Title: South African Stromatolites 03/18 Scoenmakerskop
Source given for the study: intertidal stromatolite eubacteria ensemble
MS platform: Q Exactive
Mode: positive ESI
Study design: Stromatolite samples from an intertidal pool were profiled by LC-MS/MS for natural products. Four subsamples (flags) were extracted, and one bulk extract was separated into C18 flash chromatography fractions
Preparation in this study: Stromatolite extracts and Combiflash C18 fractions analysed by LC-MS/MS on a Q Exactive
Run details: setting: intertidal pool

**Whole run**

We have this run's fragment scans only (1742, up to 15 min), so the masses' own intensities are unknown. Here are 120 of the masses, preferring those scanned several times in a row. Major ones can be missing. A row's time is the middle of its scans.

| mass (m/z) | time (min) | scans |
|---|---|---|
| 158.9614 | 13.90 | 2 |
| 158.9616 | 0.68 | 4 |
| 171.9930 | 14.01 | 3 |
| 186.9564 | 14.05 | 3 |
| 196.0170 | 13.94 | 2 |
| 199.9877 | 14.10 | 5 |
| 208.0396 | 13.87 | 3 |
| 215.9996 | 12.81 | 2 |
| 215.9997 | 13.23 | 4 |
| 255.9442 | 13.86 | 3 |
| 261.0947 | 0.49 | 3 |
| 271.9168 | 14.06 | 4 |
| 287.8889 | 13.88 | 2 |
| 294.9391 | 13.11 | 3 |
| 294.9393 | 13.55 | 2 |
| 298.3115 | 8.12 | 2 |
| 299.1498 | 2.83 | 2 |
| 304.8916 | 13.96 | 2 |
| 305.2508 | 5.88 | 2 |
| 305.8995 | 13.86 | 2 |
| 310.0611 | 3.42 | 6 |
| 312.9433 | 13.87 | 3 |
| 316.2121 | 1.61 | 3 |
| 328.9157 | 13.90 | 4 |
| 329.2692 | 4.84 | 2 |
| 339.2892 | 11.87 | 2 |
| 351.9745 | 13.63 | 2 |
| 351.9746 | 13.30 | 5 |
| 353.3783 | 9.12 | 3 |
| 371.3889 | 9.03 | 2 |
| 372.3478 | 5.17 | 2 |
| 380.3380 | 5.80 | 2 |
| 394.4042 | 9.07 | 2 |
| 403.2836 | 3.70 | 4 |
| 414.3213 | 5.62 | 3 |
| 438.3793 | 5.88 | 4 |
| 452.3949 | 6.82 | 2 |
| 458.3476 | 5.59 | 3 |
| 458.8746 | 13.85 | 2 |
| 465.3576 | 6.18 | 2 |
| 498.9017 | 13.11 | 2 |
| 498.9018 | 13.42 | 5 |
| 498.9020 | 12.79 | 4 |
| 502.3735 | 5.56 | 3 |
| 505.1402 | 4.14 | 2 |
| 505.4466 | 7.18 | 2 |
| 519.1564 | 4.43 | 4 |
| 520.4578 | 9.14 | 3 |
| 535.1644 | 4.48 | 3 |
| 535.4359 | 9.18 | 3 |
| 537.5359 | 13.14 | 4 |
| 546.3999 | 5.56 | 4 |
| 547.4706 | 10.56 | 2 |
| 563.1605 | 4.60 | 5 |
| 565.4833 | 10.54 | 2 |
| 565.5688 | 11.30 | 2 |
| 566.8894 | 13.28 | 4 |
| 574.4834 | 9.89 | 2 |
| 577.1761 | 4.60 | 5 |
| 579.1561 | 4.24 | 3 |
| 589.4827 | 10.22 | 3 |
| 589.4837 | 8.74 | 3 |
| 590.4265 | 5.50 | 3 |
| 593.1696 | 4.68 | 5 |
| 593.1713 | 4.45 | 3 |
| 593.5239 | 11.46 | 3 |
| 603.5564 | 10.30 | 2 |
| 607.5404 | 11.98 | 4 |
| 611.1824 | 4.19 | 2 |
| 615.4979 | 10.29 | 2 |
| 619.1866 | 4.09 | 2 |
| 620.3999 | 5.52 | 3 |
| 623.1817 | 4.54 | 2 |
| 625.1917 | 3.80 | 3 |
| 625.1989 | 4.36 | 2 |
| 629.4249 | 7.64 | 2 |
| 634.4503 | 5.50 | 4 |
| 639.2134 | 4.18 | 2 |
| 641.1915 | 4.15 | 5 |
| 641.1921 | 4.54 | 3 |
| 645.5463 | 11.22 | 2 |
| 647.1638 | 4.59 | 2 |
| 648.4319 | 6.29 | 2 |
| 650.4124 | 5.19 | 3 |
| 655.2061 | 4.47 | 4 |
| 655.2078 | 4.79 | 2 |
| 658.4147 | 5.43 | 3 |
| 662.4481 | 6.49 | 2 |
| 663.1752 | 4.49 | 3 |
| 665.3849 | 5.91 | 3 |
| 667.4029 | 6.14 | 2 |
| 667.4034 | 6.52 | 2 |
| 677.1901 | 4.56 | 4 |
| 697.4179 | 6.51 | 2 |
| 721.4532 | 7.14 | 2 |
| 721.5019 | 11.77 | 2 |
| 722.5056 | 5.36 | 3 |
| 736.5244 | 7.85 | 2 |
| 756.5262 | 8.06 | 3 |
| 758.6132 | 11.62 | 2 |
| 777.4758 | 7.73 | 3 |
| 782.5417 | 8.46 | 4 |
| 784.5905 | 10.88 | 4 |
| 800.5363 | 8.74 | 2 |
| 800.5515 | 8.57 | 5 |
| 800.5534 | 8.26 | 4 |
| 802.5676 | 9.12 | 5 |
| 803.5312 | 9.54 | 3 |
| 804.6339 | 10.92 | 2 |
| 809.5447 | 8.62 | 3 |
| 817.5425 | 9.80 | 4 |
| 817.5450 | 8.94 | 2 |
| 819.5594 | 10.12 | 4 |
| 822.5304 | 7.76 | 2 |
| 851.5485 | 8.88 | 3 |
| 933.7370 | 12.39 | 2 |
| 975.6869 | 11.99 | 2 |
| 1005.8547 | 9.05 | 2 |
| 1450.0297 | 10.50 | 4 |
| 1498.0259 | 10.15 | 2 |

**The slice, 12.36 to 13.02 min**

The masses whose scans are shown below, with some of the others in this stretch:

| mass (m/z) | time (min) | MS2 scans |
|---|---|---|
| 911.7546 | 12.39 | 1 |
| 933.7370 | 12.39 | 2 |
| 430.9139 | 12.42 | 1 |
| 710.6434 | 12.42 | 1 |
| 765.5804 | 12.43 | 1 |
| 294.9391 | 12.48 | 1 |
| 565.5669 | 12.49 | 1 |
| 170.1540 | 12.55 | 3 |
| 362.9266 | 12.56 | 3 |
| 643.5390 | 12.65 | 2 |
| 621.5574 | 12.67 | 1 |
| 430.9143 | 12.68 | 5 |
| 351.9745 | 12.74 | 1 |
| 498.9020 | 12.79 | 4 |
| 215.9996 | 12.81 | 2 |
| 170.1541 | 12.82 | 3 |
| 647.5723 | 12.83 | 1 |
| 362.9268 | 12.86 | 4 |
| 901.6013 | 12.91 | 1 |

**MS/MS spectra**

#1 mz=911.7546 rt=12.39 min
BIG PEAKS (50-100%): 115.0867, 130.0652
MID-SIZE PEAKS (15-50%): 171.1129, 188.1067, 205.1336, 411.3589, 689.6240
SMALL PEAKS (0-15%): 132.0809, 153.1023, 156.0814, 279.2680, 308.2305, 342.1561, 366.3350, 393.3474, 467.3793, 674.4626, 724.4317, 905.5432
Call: Fragments with one fitting formula: 171.1129 C8H15N2O2+, 156.0814 C11H10N+, 153.1023 C8H13N2O+, 132.0809 C9H10N+, 130.0652 C9H8N+, 115.0867 C5H11N2O+. No confident formula. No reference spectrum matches.

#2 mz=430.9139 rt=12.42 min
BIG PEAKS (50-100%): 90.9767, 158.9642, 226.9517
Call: Reads as salt cluster ion. Confidence 0.84.

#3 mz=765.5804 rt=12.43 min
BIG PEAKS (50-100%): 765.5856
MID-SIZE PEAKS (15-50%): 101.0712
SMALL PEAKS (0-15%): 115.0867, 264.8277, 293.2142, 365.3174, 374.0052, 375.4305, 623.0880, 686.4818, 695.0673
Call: Fragments with one fitting formula: 115.0867 C5H11N2O+, 101.0712 C4H9N2O+. No confident formula. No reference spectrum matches.

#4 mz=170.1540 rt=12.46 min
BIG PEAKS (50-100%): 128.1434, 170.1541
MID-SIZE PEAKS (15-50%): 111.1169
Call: Ion C10H20NO+, likely [M+H]+ of C10H19NO; structure open. Confidence 0.92.
Fragment ions:
170.1541 C10H20NO+ precursor
128.1434 C8H18N+
111.1169 C8H15+

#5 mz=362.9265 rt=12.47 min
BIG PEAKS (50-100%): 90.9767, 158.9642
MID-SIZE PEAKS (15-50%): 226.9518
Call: Reads as salt cluster ion. Confidence 0.94.

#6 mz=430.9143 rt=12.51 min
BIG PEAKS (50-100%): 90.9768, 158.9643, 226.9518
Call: Reads as salt cluster ion. Confidence 0.84.

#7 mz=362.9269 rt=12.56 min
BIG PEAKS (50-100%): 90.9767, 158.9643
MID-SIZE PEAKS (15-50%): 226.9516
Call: Reads as salt cluster ion. Confidence 0.80.

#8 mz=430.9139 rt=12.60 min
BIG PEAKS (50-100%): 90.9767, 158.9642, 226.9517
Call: Reads as salt cluster ion. Confidence 0.84.

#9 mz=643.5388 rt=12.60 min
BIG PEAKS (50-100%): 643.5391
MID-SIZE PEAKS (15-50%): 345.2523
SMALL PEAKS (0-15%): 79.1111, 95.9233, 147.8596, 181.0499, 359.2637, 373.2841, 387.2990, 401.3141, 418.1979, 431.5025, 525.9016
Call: Ion formula probably C38H72N2NaO4+. Another ion of the same compound would help confirm this. Confidence 0.84.
Fragment ions:
643.5391 C38H72N2NaO4+ precursor
401.3141 C23H42N2NaO2+
387.2990 C22H40N2NaO2+
373.2841 C21H38N2NaO2+
345.2523 C19H34N2NaO2+
181.0499 C9H9O4+

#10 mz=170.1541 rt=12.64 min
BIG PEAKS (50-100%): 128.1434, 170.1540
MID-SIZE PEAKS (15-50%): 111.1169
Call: Ion C10H20NO+, likely [M+H]+ of C10H19NO; structure open. Confidence 0.92.
Fragment ions:
170.1540 C10H20NO+ precursor
128.1434 C8H18N+
111.1169 C8H15+

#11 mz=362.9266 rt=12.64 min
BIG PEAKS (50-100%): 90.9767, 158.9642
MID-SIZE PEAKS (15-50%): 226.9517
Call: Reads as salt cluster ion. Confidence 0.80.

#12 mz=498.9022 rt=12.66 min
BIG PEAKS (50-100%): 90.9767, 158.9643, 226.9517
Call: Reads as salt cluster ion. Confidence 0.96.

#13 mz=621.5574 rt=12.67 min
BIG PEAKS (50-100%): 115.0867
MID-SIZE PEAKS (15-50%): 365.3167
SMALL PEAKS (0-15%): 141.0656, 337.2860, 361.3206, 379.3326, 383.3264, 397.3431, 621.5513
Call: [M+H-H2O]+ of C38H74N2O5; a weak lead is CCCCCCCCCCCCCCCC(=O)OC(CCCCCCCCCCCCCC)CC(=O)NC(CCCN)C(=O)O or something close to it. Confidence 0.60. Likely class: Carboxylic acids and derivatives.
Fragment ions:
621.5513 C38H73N2O4+ precursor
397.3431 C23H45N2O3+
383.3264 C22H43N2O3+
379.3326 C23H43N2O2+
365.3167 C22H41N2O2+
361.3206 C23H41N2O+
337.2860 C20H37N2O2+
141.0656 C6H9N2O2+
115.0867 C5H11N2O+

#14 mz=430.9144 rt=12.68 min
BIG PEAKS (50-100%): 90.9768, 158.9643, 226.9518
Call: Reads as salt cluster ion. Confidence 0.84.

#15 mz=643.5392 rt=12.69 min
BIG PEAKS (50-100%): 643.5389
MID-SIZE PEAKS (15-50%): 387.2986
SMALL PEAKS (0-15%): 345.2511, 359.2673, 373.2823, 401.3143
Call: Ion formula probably C38H72N2NaO4+. Another ion of the same compound would help confirm this. Confidence 0.84.
Fragment ions:
643.5389 C38H72N2NaO4+ precursor
401.3143 C23H42N2NaO2+
387.2986 C22H40N2NaO2+
373.2823 C21H38N2NaO2+
359.2673 C20H36N2NaO2+
345.2511 C19H34N2NaO2+

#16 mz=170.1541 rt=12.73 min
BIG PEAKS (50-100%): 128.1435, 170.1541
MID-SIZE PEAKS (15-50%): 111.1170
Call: Ion C10H20NO+, likely [M+H]+ of C10H19NO; structure open. Confidence 0.92.
Fragment ions:
170.1541 C10H20NO+ precursor
128.1435 C8H18N+
111.1170 C8H15+

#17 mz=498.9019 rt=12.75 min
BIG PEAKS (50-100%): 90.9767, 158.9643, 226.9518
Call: Reads as salt cluster ion. Confidence 0.96.

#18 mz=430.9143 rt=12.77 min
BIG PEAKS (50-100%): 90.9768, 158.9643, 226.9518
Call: Reads as salt cluster ion. Confidence 0.84.

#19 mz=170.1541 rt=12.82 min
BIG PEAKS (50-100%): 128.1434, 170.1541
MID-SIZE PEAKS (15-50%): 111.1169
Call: Ion C10H20NO+, likely [M+H]+ of C10H19NO; structure open. Confidence 0.92.
Fragment ions:
170.1541 C10H20NO+ precursor
128.1434 C8H18N+
111.1169 C8H15+

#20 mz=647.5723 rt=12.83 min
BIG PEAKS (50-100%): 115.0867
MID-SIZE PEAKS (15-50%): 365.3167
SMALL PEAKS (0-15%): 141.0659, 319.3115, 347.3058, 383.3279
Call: Ion formula probably C40H75N2O4+. Confidence 0.58.
Fragment ions:
383.3279 C22H43N2O3+
365.3167 C22H41N2O2+
347.3058 C22H39N2O+
319.3115 C21H39N2+
141.0659 C6H9N2O2+
115.0867 C5H11N2O+

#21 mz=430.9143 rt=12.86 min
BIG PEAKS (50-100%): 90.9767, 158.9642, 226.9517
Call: Reads as salt cluster ion. Confidence 0.84.

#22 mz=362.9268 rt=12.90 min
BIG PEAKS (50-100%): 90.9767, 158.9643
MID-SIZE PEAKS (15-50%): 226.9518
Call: Reads as salt cluster ion. Confidence 0.94.

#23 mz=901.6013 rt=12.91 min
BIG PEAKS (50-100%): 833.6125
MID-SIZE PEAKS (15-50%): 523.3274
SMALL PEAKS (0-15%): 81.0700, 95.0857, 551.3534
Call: Fragments with one fitting formula: 95.0857 C7H11+, 81.0700 C6H9+. No confident formula. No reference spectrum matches.

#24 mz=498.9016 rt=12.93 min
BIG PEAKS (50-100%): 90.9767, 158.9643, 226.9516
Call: Reads as salt cluster ion. Confidence 0.96.

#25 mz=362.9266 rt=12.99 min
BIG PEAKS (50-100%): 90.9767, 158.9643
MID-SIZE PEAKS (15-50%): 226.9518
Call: Reads as salt cluster ion. Confidence 0.94.

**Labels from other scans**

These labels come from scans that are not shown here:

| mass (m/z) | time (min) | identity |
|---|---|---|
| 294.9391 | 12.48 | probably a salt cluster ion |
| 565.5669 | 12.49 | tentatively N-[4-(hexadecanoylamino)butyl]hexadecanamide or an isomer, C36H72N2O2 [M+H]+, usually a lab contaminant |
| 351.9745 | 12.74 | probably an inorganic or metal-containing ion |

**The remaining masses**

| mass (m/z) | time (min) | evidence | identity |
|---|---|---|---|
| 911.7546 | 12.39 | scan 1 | no label |
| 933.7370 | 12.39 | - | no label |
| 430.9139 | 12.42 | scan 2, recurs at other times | probably a salt cluster ion (perhaps background, or a peak's tail) |
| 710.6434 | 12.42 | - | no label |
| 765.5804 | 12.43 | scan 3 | no label |
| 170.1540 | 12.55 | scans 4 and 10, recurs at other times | probably C10H19NO [M+H]+ (perhaps background, or a peak's tail) |
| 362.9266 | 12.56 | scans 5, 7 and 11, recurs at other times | probably a salt cluster ion (perhaps background, or a peak's tail) |
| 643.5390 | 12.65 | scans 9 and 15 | tentatively C38H72N2NaO4+ |
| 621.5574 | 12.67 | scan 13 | tentatively CCCCCCCCCCCCCCCC(=O)OC(CCCCCCCCCCCCCC)CC(=O)NC(CCCN)C(=O)O or an isomer, C38H74N2O5 [M+H-H2O]+ |
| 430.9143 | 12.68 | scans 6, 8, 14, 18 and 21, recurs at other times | probably a salt cluster ion (perhaps background, or a peak's tail) |
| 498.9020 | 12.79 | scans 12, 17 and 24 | probably a salt cluster ion |
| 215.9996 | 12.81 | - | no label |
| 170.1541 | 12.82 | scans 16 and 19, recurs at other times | probably C10H19NO [M+H]+ (perhaps background, or a peak's tail) |
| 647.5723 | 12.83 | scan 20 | tentatively C40H75N2O4+ |
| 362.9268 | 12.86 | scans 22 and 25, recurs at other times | probably a salt cluster ion (perhaps background, or a peak's tail) |
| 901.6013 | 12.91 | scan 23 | no label |